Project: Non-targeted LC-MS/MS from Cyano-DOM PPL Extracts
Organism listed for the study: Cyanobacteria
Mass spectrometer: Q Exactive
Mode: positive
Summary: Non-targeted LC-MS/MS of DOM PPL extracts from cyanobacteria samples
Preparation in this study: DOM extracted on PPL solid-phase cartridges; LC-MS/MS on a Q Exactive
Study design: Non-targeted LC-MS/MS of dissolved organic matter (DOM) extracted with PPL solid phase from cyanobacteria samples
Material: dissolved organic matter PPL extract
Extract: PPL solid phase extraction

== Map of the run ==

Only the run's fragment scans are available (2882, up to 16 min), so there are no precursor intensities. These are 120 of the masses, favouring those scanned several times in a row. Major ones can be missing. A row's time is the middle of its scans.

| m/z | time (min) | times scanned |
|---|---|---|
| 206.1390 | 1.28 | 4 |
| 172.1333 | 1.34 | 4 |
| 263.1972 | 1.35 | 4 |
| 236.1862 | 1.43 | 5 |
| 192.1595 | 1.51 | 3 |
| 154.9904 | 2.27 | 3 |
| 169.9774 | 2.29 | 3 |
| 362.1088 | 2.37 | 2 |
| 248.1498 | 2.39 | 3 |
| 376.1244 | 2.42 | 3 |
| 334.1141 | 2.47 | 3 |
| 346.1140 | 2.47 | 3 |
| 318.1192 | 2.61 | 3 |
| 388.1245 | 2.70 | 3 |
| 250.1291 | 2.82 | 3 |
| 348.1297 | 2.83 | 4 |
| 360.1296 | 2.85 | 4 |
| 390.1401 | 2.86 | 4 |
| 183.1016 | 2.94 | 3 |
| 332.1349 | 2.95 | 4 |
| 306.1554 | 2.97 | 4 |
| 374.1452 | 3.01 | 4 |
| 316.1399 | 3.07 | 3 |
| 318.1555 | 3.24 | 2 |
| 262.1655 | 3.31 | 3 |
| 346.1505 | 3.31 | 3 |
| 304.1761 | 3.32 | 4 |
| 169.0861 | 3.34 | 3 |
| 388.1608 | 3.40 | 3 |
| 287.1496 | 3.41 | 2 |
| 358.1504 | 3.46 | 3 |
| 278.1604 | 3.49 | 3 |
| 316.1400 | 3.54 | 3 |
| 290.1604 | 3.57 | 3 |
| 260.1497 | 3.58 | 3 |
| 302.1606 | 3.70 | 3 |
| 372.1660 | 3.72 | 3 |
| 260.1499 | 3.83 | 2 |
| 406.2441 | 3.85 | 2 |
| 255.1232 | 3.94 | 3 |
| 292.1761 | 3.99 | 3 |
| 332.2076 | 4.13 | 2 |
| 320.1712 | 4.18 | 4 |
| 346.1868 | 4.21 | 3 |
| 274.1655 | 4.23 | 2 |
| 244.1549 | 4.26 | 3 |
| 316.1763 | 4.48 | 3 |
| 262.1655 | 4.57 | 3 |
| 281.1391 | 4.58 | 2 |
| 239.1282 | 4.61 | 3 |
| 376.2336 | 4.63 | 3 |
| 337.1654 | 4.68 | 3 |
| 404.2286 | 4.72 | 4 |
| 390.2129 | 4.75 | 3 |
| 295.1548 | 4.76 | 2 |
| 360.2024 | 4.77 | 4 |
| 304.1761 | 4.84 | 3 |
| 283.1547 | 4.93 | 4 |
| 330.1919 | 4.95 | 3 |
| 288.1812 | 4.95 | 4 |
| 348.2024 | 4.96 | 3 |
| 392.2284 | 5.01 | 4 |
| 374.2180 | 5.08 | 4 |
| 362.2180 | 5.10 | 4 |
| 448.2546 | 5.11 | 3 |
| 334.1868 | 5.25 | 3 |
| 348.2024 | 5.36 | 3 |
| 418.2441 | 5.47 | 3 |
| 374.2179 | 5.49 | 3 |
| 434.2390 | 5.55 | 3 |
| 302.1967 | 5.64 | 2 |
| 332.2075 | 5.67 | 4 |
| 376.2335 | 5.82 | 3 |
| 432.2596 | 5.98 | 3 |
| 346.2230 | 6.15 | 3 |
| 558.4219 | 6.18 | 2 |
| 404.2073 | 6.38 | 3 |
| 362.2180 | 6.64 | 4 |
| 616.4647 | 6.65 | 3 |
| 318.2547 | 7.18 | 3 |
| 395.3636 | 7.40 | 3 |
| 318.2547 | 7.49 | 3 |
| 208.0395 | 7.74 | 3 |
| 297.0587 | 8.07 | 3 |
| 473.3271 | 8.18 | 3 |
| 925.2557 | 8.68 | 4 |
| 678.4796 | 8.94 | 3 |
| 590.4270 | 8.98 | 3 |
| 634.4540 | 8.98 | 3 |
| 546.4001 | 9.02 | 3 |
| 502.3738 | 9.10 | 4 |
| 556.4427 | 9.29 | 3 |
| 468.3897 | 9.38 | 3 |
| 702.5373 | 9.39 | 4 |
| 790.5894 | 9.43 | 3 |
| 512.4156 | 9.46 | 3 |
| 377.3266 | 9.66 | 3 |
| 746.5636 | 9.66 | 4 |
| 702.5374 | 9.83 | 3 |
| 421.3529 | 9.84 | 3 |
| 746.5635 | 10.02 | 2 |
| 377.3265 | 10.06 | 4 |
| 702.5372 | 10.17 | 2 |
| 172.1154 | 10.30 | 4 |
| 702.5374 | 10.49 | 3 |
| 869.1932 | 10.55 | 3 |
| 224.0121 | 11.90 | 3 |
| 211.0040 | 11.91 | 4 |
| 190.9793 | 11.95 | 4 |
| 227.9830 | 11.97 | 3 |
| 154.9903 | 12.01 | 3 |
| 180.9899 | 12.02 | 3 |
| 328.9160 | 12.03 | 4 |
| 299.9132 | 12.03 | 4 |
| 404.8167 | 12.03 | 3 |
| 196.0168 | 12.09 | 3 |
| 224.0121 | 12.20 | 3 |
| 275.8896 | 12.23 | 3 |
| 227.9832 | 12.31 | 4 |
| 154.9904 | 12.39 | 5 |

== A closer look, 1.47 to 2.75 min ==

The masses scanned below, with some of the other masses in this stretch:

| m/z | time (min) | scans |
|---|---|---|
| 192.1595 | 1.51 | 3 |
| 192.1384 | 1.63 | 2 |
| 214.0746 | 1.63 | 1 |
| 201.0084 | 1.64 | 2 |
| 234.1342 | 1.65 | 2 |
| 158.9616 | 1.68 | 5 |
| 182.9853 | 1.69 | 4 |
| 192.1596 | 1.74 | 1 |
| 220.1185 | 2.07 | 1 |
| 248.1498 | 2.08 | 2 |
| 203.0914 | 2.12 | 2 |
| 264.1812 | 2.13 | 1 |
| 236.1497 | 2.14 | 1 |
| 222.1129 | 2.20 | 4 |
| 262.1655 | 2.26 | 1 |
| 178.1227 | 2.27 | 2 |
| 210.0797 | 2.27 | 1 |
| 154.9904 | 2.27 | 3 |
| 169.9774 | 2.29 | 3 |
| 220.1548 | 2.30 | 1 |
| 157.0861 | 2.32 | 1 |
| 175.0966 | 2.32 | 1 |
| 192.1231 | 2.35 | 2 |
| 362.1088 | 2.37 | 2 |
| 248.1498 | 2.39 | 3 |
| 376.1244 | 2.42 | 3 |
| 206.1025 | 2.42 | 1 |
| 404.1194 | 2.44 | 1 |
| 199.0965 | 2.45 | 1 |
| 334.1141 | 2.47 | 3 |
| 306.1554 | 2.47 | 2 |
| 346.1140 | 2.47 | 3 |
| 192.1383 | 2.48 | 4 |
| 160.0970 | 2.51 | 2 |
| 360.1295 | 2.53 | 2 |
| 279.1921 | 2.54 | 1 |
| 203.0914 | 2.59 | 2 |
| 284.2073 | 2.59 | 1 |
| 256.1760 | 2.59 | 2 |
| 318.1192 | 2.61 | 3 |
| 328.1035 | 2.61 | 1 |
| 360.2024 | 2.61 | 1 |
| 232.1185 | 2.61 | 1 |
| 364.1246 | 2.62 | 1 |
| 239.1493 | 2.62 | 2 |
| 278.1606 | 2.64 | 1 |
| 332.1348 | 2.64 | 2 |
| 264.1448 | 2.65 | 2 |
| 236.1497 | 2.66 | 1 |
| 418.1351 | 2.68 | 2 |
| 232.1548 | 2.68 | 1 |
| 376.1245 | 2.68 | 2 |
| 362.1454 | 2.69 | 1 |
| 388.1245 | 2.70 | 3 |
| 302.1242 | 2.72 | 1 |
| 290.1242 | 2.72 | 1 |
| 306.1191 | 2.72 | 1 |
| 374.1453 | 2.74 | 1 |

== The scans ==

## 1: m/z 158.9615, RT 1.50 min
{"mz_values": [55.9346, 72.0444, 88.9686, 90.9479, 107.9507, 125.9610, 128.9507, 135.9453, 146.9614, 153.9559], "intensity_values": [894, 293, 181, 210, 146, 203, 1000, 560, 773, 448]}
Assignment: Reads as salt cluster ion. (p = 0.80)

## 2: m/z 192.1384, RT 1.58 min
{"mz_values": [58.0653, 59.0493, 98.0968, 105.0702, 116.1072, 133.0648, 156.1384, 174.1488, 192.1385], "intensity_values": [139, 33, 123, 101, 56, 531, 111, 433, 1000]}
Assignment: Best ion formula, uncertain: C12H18NO+. This scan alone may not settle the call. (p = 0.89).
Possible structures for C12H18NO [M]+ (probability): (4-acetylphenyl)methyl-trimethylazanium, CC(=O)c1ccc(C[N+](C)(C)C)cc1 (38%); trimethyl-(2-oxo-3-phenylpropyl)azanium, C[N+](C)(C)CC(=O)Cc1ccccc1 (4%); trimethyl-(2-oxo-1-phenylpropyl)azanium, CC(=O)C(c1ccccc1)[N+](C)(C)C (4%); something else (54%)
Peak formulas, by exact mass: 192.1385 C12H18NO+ (precursor); 133.0648 C9H9O+ (loss of C3H9N); 116.1072 C6H14NO+ (loss of C6H4); 105.0702 C8H9+ (loss of C4H9NO); 98.0968 C6H12N+ (loss of C6H6O); 59.0493 C3H7O+; 58.0653 C3H8N+

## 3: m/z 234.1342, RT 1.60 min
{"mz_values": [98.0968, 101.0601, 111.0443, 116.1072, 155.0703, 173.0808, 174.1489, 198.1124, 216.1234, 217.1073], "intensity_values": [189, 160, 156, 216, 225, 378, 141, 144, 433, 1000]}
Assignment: Ion C10H20NO5+, likely [M+H]+ of C10H19NO5; structure open. (p = 0.83).
Possible structures for C10H19NO5 [M+H]+ (probability): 4-[bis(2-hydroxypropyl)amino]-4-oxobutanoic acid, CC(O)CN(CC(C)O)C(=O)CCC(=O)O (15%); something else (85%)
Peak formulas, by exact mass: 217.1073 C10H17O5+ (loss of NH3); 216.1234 C10H18NO4+ (loss of H2O); 198.1124 C10H16NO3+ (loss of 2 H2O); 173.0808 C8H13O4+ (loss of C2H7NO); 155.0703 C8H11O3+; 116.1072 C6H14NO+; 111.0443 C6H7O2+; 101.0601 C5H9O2+; 98.0968 C6H12N+

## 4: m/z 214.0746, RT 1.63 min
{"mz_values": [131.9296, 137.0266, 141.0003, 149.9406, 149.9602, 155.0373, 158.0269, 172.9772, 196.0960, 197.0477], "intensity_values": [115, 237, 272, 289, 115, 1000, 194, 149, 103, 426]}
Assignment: Ion C6H16NO5S+, likely [M+NH4]+ of C6H12O5S; structure open. (p = 0.93).
Peak formulas, by exact mass: 197.0477 C6H13O5S+ (loss of NH3); 155.0373 C4H11O4S+ (loss of C2H5NO); 137.0266 C4H9O3S+ (loss of C2H7NO2)

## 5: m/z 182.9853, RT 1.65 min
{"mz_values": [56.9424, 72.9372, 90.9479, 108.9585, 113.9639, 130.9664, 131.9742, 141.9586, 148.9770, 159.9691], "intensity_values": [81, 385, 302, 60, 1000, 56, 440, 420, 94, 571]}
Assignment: Reads as inorganic or metal-containing ion. (p = 0.80)

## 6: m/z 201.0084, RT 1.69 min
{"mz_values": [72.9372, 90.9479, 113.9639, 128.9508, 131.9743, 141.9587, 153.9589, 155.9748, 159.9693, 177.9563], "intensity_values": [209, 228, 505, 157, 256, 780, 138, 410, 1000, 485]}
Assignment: Reads as inorganic or metal-containing ion. (p = 0.80)

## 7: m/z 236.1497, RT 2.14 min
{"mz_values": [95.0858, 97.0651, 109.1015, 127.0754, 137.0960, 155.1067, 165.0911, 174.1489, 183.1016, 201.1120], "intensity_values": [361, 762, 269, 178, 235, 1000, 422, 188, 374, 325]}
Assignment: Ion C10H22NO5+, likely [M+NH4]+ of C10H18O5; structure open. (p = 0.98).
Peak formulas, by exact mass: 201.1120 C10H17O4+ (loss of H2O + NH3); 183.1016 C10H15O3+ (loss of 2 H2O + NH3); 174.1489 C9H20NO2+ (loss of CH2O3); 165.0911 C10H13O2+; 155.1067 C9H15O2+; 137.0960 C9H13O+; 127.0754 C7H11O2+; 109.1015 C8H13+; 97.0651 C6H9O+; 95.0858 C7H11+

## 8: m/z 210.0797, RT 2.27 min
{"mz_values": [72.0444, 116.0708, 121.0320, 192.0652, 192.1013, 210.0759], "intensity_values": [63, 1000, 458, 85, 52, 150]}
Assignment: Ion C7H16NO4S+, likely [M+H]+ of C7H15NO4S; structure open. (p = 0.95).
Peak formulas, by exact mass: 121.0320 C4H9O2S+ (loss of C3H7NO2); 116.0708 C5H10NO2+ (loss of C2H6O2S); 72.0444 C3H6NO+

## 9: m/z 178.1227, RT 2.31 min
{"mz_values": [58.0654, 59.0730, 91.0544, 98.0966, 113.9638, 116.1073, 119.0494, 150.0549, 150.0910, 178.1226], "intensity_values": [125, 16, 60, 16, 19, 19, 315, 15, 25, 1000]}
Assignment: Composition C11H16NO+; not identified further. (p = 1.00).
Possible structures for C11H16NO [M]+ (probability): (3-formylphenyl)methyl-trimethylazanium, C[N+](C)(C)Cc1cccc(C=O)c1 (15%); (2-formylphenyl)methyl-trimethylazanium, C[N+](C)(C)Cc1ccccc1C=O (15%); trimethyl(phenacyl)azanium, C[N+](C)(C)CC(=O)c1ccccc1 (15%); (4-formylphenyl)methyl-trimethylazanium, C[N+](C)(C)Cc1ccc(C=O)cc1 (4%); something else (51%)
Peak formulas, by exact mass: 178.1226 C11H16NO+ (precursor); 150.0910 C9H12NO+ (loss of C2H4); 119.0494 C8H7O+ (loss of C3H9N); 98.0966 C6H12N+ (loss of C5H4O); 91.0544 C7H7+ (loss of C4H9NO); 58.0654 C3H8N+

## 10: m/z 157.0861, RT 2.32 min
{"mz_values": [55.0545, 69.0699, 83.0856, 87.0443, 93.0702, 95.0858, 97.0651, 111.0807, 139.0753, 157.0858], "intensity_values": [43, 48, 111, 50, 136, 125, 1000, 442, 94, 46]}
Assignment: Composition C8H13O3+; not identified further. (p = 1.00).
Peak formulas, by exact mass: 157.0858 C8H13O3+ (precursor); 139.0753 C8H11O2+ (loss of H2O); 111.0807 C7H11O+ (loss of CH2O2); 97.0651 C6H9O+ (loss of C2H4O2); 95.0858 C7H11+ (loss of CH2O3); 93.0702 C7H9+ (loss of CH2O2 + H2O); 87.0443 C4H7O2+ (loss of C4H6O); 83.0856 C6H11+ (loss of C2H2O3); 69.0699 C5H9+ (loss of C3H4O3); 55.0545 C4H7+

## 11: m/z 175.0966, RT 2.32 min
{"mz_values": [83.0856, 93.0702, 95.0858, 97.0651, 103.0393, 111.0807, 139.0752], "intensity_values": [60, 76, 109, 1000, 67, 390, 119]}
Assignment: Ion C8H15O4+, likely [M+H]+ of C8H14O4; structure open. (p = 0.78).
Peak formulas, by exact mass: 139.0752 C8H11O2+ (loss of 2 H2O); 111.0807 C7H11O+ (loss of CH2O2 + H2O); 103.0393 C4H7O3+ (loss of C4H8O); 97.0651 C6H9O+ (loss of C2H6O3); 95.0858 C7H11+ (loss of CH4O4); 93.0702 C7H9+; 83.0856 C6H11+ (loss of C2H4O4)

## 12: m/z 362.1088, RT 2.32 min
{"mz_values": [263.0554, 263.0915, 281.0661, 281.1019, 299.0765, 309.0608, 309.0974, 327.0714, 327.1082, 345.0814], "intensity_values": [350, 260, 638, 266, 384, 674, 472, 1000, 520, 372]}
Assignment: Ion C14H20NO10+, likely [M+NH4]+ of C14H16O10; structure open. (p = 0.99).
Peak formulas, by exact mass: 345.0814 C14H17O10+ (loss of NH3); 327.0714 C14H15O9+ (loss of H2O + NH3); 309.0608 C14H13O8+ (loss of 2 H2O + NH3); 299.0765 C13H15O8+ (loss of CH5NO2); 281.0661 C13H13O7+; 263.0554 C13H11O6+

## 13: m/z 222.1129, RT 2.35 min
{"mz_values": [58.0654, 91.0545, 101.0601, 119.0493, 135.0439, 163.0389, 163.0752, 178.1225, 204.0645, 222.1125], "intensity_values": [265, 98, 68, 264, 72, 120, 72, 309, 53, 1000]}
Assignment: Composition C12H16NO3+; not identified further. (p = 1.00).
Possible structures for C12H16NO3 [M]+ (probability): C[N+](C)(C)CC(=O)c1ccc(C(=O)O)cc1 (in silico) (9%); C[N+](C)(C)C(C(=O)O)C(=O)c1ccccc1 (in silico) (7%); something else (84%)
Peak formulas, by exact mass: 222.1125 C12H16NO3+ (precursor); 178.1225 C11H16NO+ (loss of CO2); 163.0752 C10H11O2+ (loss of C2H5NO); 163.0389 C9H7O3+ (loss of C3H9N); 135.0439 C8H7O2+ (loss of C4H9NO); 119.0493 C8H7O+; 101.0601 C5H9O2+; 91.0545 C7H7+; 58.0654 C3H8N+

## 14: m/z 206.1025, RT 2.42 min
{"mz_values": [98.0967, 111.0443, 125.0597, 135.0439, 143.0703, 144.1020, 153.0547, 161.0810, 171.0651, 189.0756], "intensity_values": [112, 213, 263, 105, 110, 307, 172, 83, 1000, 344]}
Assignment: Composition C8H16NO5+; not identified further. (p = 1.00).
Peak formulas, by exact mass: 189.0756 C8H13O5+ (loss of NH3); 171.0651 C8H11O4+ (loss of H2O + NH3); 161.0810 C7H13O4+ (loss of CH3NO); 153.0547 C8H9O3+ (loss of 2 H2O + NH3); 143.0703 C7H11O3+ (loss of CH5NO2); 135.0439 C8H7O2+; 125.0597 C7H9O2+; 111.0443 C6H7O2+

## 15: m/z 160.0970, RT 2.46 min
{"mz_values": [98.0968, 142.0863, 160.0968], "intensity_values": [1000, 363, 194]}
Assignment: Ion C7H14NO3+, likely [M+H]+ of C7H13NO3; structure open. (p = 0.93).
Possible structures for C7H13NO3 [M+H]+ (probability): 7-amino-3-oxoheptanoic acid, NCCCCC(=O)CC(=O)O (10%); something else (90%)
Peak formulas, by exact mass: 160.0968 C7H14NO3+ (precursor); 142.0863 C7H12NO2+ (loss of H2O); 98.0968 C6H12N+ (loss of CH2O3)

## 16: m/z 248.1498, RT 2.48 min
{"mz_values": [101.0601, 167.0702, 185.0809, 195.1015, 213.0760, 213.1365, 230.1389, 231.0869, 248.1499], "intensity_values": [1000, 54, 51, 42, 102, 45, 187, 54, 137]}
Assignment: Composition C11H22NO5+; not identified further. (p = 0.99).
Peak formulas, by exact mass: 248.1499 C11H22NO5+ (precursor); 230.1389 C11H20NO4+ (loss of H2O); 195.1015 C11H15O3+ (loss of 2 H2O + NH3); 185.0809 C9H13O4+; 167.0702 C9H11O3+; 101.0601 C5H9O2+

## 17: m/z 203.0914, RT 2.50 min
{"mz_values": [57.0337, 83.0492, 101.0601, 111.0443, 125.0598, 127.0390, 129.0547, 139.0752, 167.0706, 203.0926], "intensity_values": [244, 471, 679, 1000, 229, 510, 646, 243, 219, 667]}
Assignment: Composition C9H15O5+; not identified further. (p = 1.00).
Possible structures (probability): 6-(2,3-dihydroxypropoxy)-6-oxohexanoic acid, O=C(O)CCCCC(=O)OCC(O)CO as [M+H-H2O]+ (9%); 6-(oxiran-2-ylmethoxy)-6-oxohexanoic acid, O=C(O)CCCCC(=O)OCC1CO1 as [M+H]+ (3%); O=C1CCCCC(=O)OCC(O)CO1 as [M+H]+ (in silico) (3%); something else (85%)
Peak formulas, by exact mass: 203.0926 C9H15O5+ (precursor); 167.0706 C9H11O3+ (loss of 2 H2O); 139.0752 C8H11O2+ (loss of CH2O2 + H2O); 129.0547 C6H9O3+ (loss of C3H6O2); 127.0390 C6H7O3+ (loss of C3H8O2); 125.0598 C7H9O2+ (loss of C2H6O3); 111.0443 C6H7O2+ (loss of C3H8O3); 101.0601 C5H9O2+; 83.0492 C5H7O+; 57.0337 C3H5O+

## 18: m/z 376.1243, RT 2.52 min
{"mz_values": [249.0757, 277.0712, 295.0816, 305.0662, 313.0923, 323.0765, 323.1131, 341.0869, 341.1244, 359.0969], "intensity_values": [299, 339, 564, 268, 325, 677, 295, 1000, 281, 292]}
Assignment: Ion C15H22NO10+, likely [M+NH4]+ of C15H18O10; structure open. (p = 0.99).
Peak formulas, by exact mass: 359.0969 C15H19O10+ (loss of NH3); 341.0869 C15H17O9+ (loss of H2O + NH3); 323.0765 C15H15O8+ (loss of 2 H2O + NH3); 313.0923 C14H17O8+ (loss of CH5NO2); 305.0662 C15H13O7+; 295.0816 C14H15O7+; 277.0712 C14H13O6+; 249.0757 C13H13O5+

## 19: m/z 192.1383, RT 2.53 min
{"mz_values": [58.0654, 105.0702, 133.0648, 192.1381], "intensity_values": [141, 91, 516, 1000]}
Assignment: Composition C12H18NO+; not identified further. (p = 0.91).
Peak formulas, by exact mass: 192.1381 C12H18NO+ (precursor); 133.0648 C9H9O+ (loss of C3H9N); 105.0702 C8H9+ (loss of C4H9NO); 58.0654 C3H8N+

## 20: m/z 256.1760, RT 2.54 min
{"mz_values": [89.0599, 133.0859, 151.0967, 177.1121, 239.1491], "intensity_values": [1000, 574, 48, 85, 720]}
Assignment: C10H22O6, seen as [M+NH4]+; assigned to pentaethylene glycol, OCCOCCOCCOCCOCCO. (p = 0.91). Likely class: Organooxygen compounds.
Possible structures for C10H22O6 [M+NH4]+ (probability): pentaethylene glycol, OCCOCCOCCOCCOCCO (91%); something else (9%)
Peak formulas, by exact mass: 239.1491 C10H23O6+ (loss of NH3); 177.1121 C8H17O4+ (piece *CCOCCOCCOCCO); 151.0967 C6H15O4+ (piece *OCCOCCOCCO); 133.0859 C6H13O3+ (piece *CCOCCOCCO); 89.0599 C4H9O2+ (piece *CCOCCO)

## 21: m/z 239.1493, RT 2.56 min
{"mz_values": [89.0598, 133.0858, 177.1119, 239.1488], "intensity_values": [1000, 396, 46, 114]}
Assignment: Appears at about the same time as scan 20, and the two masses fit one molecule, C10H22O6, as [M+NH4]+ there and [M+H]+ here. Likely pentaethylene glycol, OCCOCCOCCOCCOCCO (C10H22O6, [M+H]+). (p = 0.90).
Possible structures for C10H22O6 [M+H]+ (probability): pentaethylene glycol, OCCOCCOCCOCCOCCO (90%); something else (10%)
Peak formulas, by exact mass: 239.1488 C10H23O6+ (precursor); 177.1119 C8H17O4+ (piece *CCOCCOCCOCCO); 133.0858 C6H13O3+ (piece *CCOCCOCCO); 89.0598 C4H9O2+ (piece *CCOCCO)

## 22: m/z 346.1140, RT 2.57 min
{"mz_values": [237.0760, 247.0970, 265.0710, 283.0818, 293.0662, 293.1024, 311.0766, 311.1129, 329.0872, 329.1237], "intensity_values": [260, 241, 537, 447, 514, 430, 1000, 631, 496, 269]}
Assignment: Ion C14H20NO9+, likely [M+NH4]+ of C14H16O9; structure open. (p = 0.99).
Peak formulas, by exact mass: 329.0872 C14H17O9+ (loss of NH3); 311.0766 C14H15O8+ (loss of H2O + NH3); 293.0662 C14H13O7+ (loss of 2 H2O + NH3); 283.0818 C13H15O7+ (loss of CH5NO2); 265.0710 C13H13O6+; 237.0760 C12H13O5+

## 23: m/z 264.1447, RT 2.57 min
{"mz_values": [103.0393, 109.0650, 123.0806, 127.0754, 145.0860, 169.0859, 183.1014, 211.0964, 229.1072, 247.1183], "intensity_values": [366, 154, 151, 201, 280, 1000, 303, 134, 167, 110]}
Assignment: Composition C11H22NO6+; not identified further. (p = 0.99).
Peak formulas, by exact mass: 247.1183 C11H19O6+ (loss of NH3); 229.1072 C11H17O5+ (loss of H2O + NH3); 211.0964 C11H15O4+ (loss of 2 H2O + NH3); 183.1014 C10H15O3+; 169.0859 C9H13O3+; 145.0860 C7H13O3+; 127.0754 C7H11O2+; 123.0806 C8H11O+; 109.0650 C7H9O+; 103.0393 C4H7O3+

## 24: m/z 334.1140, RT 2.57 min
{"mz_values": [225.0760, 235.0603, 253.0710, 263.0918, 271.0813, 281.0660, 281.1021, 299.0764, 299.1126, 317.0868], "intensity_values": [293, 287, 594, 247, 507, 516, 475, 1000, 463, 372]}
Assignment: Ion C13H20NO9+, likely [M+NH4]+ of C13H16O9; structure open. (p = 0.99).
Peak formulas, by exact mass: 317.0868 C13H17O9+ (loss of NH3); 299.0764 C13H15O8+ (loss of H2O + NH3); 281.0660 C13H13O7+ (loss of 2 H2O + NH3); 271.0813 C12H15O7+ (loss of CH5NO2); 253.0710 C12H13O6+; 235.0603 C12H11O5+; 225.0760 C11H13O5+

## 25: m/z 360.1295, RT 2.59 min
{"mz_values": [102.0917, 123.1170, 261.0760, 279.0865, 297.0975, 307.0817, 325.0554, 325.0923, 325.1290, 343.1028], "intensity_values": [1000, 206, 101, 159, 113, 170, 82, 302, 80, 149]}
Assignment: Composition C15H22NO9+; not identified further. (p = 1.00).
Peak formulas, by exact mass: 343.1028 C15H19O9+ (loss of NH3); 325.0923 C15H17O8+ (loss of H2O + NH3); 307.0817 C15H15O7+ (loss of 2 H2O + NH3); 297.0975 C14H17O7+ (loss of CH5NO2); 279.0865 C14H15O6+; 261.0760 C14H13O5+; 123.1170 C9H15+

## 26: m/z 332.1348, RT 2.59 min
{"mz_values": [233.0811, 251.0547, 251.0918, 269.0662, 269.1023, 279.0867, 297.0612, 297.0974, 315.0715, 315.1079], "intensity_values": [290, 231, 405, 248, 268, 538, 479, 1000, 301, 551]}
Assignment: Ion C14H22NO8+, likely [M+NH4]+ of C14H18O8; structure open. (p = 0.99).
Peak formulas, by exact mass: 315.1079 C14H19O8+ (loss of NH3); 297.0974 C14H17O7+ (loss of H2O + NH3); 279.0867 C14H15O6+ (loss of 2 H2O + NH3); 269.1023 C13H17O6+ (loss of CH5NO2); 269.0662 C12H13O7+; 251.0918 C13H15O5+; 251.0547 C12H11O6+; 233.0811 C13H13O4+

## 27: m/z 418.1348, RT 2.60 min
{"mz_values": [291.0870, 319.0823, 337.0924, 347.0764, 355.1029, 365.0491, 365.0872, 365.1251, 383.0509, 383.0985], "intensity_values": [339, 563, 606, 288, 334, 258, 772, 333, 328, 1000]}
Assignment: Ion C17H24NO11+, likely [M+NH4]+ of C17H20O11; structure open. (p = 0.96).
Peak formulas, by exact mass: 383.0985 C17H19O10+ (loss of H2O + NH3); 365.0872 C17H17O9+ (loss of 2 H2O + NH3); 355.1029 C16H19O9+ (loss of CH5NO2); 347.0764 C17H15O8+; 337.0924 C16H17O8+; 319.0823 C16H15O7+; 291.0870 C15H15O6+

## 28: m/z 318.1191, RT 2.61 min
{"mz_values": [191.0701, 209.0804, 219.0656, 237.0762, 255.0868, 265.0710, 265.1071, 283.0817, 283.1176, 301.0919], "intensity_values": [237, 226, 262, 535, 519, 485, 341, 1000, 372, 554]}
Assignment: Ion C13H20NO8+, likely [M+NH4]+ of C13H16O8; structure open. (p = 0.99).
Peak formulas, by exact mass: 301.0919 C13H17O8+ (loss of NH3); 283.0817 C13H15O7+ (loss of H2O + NH3); 265.0710 C13H13O6+ (loss of 2 H2O + NH3); 255.0868 C12H15O6+ (loss of CH5NO2); 237.0762 C12H13O5+; 219.0656 C12H11O4+; 209.0804 C11H13O4+; 191.0701 C11H11O3+

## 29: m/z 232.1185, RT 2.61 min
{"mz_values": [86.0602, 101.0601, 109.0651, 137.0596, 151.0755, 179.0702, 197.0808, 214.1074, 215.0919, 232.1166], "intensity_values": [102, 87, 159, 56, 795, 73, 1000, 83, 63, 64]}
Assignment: Composition C10H18NO5+; not identified further. (p = 1.00).
Peak formulas, by exact mass: 232.1166 C10H18NO5+ (precursor); 215.0919 C10H15O5+ (loss of NH3); 214.1074 C10H16NO4+ (loss of H2O); 197.0808 C10H13O4+ (loss of H2O + NH3); 179.0702 C10H11O3+ (loss of 2 H2O + NH3); 151.0755 C9H11O2+; 137.0596 C8H9O2+; 109.0651 C7H9O+; 101.0601 C5H9O2+; 86.0602 C4H8NO+

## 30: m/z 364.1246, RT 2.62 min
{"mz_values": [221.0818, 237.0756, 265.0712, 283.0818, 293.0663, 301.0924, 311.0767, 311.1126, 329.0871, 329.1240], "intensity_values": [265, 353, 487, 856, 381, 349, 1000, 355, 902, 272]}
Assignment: Ion C14H22NO10+, likely [M+NH4]+ of C14H18O10; structure open. (p = 0.94).
Peak formulas, by exact mass: 329.0871 C14H17O9+ (loss of H2O + NH3); 311.0767 C14H15O8+ (loss of 2 H2O + NH3); 301.0924 C13H17O8+ (loss of CH5NO2); 293.0663 C14H13O7+; 283.0818 C13H15O7+; 265.0712 C13H13O6+; 237.0756 C12H13O5+; 221.0818 C12H13O4+

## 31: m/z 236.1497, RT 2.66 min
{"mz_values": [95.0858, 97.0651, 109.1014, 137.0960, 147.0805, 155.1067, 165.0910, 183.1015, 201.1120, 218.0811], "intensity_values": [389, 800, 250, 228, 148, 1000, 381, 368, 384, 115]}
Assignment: Ion C10H22NO5+, likely [M+NH4]+ of C10H18O5; structure open. (p = 0.98).
Peak formulas, by exact mass: 201.1120 C10H17O4+ (loss of H2O + NH3); 183.1015 C10H15O3+ (loss of 2 H2O + NH3); 165.0910 C10H13O2+; 155.1067 C9H15O2+; 147.0805 C10H11O+; 137.0960 C9H13O+; 109.1014 C8H13+; 97.0651 C6H9O+; 95.0858 C7H11+

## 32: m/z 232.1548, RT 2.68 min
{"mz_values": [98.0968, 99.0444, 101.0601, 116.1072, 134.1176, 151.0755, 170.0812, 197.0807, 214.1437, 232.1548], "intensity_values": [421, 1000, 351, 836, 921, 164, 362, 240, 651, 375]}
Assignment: Composition C11H22NO4+; not identified further. (p = 1.00).
Peak formulas, by exact mass: 232.1548 C11H22NO4+ (precursor); 214.1437 C11H20NO3+ (loss of H2O); 170.0812 C8H12NO3+; 151.0755 C9H11O2+; 134.1176 C6H16NO2+ (loss of C5H6O2); 116.1072 C6H14NO+; 101.0601 C5H9O2+; 99.0444 C5H7O2+; 98.0968 C6H12N+

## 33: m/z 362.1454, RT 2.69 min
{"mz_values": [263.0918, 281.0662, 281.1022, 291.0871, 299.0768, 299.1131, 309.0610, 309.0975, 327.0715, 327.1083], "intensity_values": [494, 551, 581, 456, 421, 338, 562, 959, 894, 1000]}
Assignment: Ion C15H24NO9+, likely [M+NH4]+ of C15H20O9; structure open. (p = 0.99).
Peak formulas, by exact mass: 327.1083 C15H19O8+ (loss of H2O + NH3); 309.0975 C15H17O7+ (loss of 2 H2O + NH3); 299.1131 C14H19O7+ (loss of CH5NO2); 299.0768 C13H15O8+; 291.0871 C15H15O6+; 281.1022 C14H17O6+; 281.0662 C13H13O7+; 263.0918 C14H15O5+

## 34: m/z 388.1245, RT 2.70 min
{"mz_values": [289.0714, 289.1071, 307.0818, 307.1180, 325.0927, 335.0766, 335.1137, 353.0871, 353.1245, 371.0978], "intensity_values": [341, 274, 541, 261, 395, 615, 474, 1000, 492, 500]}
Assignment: Ion C16H22NO10+, likely [M+NH4]+ of C16H18O10; structure open. (p = 0.91).
Peak formulas, by exact mass: 371.0978 C16H19O10+ (loss of NH3); 353.0871 C16H17O9+ (loss of H2O + NH3); 335.0766 C16H15O8+ (loss of 2 H2O + NH3); 325.0927 C15H17O8+ (loss of CH5NO2); 307.0818 C15H15O7+; 289.0714 C15H13O6+

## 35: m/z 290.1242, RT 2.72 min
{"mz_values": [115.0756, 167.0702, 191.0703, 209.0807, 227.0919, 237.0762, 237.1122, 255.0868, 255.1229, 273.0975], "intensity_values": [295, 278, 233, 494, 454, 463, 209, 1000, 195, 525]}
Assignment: Ion C12H20NO7+, likely [M+NH4]+ of C12H16O7; structure open. (p = 0.97).
Peak formulas, by exact mass: 273.0975 C12H17O7+ (loss of NH3); 255.0868 C12H15O6+ (loss of H2O + NH3); 237.0762 C12H13O5+ (loss of 2 H2O + NH3); 227.0919 C11H15O5+ (loss of CH5NO2); 209.0807 C11H13O4+; 191.0703 C11H11O3+; 167.0702 C9H11O3+; 115.0756 C6H11O2+

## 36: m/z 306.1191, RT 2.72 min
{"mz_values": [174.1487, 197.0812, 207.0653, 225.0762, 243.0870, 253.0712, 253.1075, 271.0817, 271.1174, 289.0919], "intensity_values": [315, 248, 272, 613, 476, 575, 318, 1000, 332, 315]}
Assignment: Composition C12H20NO8+; not identified further. (p = 0.98).
Peak formulas, by exact mass: 289.0919 C12H17O8+ (loss of NH3); 271.0817 C12H15O7+ (loss of H2O + NH3); 253.0712 C12H13O6+ (loss of 2 H2O + NH3); 243.0870 C11H15O6+ (loss of CH5NO2); 225.0762 C11H13O5+; 207.0653 C11H11O4+; 197.0812 C10H13O4+; 174.1487 C9H20NO2+

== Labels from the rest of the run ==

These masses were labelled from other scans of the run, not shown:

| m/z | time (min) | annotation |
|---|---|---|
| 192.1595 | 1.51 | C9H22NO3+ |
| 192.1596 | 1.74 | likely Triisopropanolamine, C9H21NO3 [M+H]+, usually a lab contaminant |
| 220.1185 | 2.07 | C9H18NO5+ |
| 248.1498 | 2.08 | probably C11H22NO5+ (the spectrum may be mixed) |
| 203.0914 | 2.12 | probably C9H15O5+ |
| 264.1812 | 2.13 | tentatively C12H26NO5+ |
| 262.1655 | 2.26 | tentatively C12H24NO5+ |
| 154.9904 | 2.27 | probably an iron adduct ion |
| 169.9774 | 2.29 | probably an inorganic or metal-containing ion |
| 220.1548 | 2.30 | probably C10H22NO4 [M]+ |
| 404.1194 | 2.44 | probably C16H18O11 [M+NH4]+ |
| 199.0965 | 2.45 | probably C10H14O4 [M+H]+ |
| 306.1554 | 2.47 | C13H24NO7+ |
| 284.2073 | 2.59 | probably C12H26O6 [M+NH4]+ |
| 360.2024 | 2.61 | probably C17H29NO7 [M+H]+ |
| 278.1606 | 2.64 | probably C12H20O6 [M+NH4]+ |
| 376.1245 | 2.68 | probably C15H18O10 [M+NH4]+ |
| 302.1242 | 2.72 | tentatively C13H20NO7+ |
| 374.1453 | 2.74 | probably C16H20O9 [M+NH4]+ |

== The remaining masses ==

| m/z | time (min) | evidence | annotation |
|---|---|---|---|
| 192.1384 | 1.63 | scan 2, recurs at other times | tentatively C12H18NO+ (perhaps background, or a peak's tail) |
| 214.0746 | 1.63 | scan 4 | probably C6H12O5S [M+NH4]+ |
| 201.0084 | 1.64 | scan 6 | probably an inorganic or metal-containing ion |
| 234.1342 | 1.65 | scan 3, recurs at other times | probably C10H19NO5 [M+H]+ (perhaps background, or a peak's tail) |
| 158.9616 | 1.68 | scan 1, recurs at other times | probably a salt cluster ion (perhaps background, or a peak's tail) |
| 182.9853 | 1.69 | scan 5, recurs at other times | probably an inorganic or metal-containing ion (perhaps background, or a peak's tail) |
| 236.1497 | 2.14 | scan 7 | probably C10H18O5 [M+NH4]+ |
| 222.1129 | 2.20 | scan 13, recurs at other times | C12H16NO3+ (perhaps background, or a peak's tail) |
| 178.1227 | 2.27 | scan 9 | C11H16NO+ |
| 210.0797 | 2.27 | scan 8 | probably C7H15NO4S [M+H]+ |
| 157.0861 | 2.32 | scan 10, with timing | probably [M+H-H2O]+ of the molecule that gives 175.0966 (C8H14O4) |
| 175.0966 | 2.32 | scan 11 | probably C8H14O4 [M+H]+ |
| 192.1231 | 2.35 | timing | probably [M+NH4]+ of the molecule that gives 175.0966 (C8H14O4) |
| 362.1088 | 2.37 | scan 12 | probably C14H16O10 [M+NH4]+ |
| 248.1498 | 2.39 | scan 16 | C11H22NO5+ |
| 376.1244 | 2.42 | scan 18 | probably C15H18O10 [M+NH4]+ |
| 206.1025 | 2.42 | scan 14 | C8H16NO5+ |
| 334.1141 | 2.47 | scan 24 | probably C13H16O9 [M+NH4]+ |
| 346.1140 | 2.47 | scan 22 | probably C14H16O9 [M+NH4]+ |
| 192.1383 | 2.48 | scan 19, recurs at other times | C12H18NO+ (perhaps background, or a peak's tail) |
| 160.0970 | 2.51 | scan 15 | probably C7H13NO3 [M+H]+ |
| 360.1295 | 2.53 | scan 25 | C15H22NO9+ |
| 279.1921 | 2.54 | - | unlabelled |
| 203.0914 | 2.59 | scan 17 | C9H15O5+ |
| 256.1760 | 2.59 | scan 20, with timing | probably [M+NH4]+ of the molecule that gives 239.1493 (likely pentaethylene glycol), usually a lab contaminant |
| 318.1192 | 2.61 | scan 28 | probably C13H16O8 [M+NH4]+ |
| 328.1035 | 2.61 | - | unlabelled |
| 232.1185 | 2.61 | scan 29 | C10H18NO5+ |
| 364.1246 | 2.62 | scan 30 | probably C14H18O10 [M+NH4]+ |
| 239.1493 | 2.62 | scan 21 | likely pentaethylene glycol, C10H22O6 [M+H]+, usually a lab contaminant |
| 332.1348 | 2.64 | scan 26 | probably C14H18O8 [M+NH4]+ |
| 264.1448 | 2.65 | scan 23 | C11H22NO6+ |
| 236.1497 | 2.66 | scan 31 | probably C10H18O5 [M+NH4]+ |
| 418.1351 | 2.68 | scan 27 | probably C17H20O11 [M+NH4]+ |
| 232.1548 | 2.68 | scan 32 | C11H22NO4+ |
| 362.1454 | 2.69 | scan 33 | probably C15H20O9 [M+NH4]+ |
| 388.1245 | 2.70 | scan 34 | probably C16H18O10 [M+NH4]+ |
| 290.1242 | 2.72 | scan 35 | probably C12H16O7 [M+NH4]+ |
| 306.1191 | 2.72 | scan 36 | C12H20NO8+ |

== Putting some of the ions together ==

- At 2.32 min, 3 masses probably come from one molecule, C8H14O4: 175.0966 [M+H]+, 192.1231 [M+NH4]+ and 157.0861 [M+H-H2O]+.
- At 2.62 min, 2 masses probably come from one molecule, likely pentaethylene glycol (C10H22O6), usually a lab contaminant: 239.1493 [M+H]+ and 256.1760 [M+NH4]+.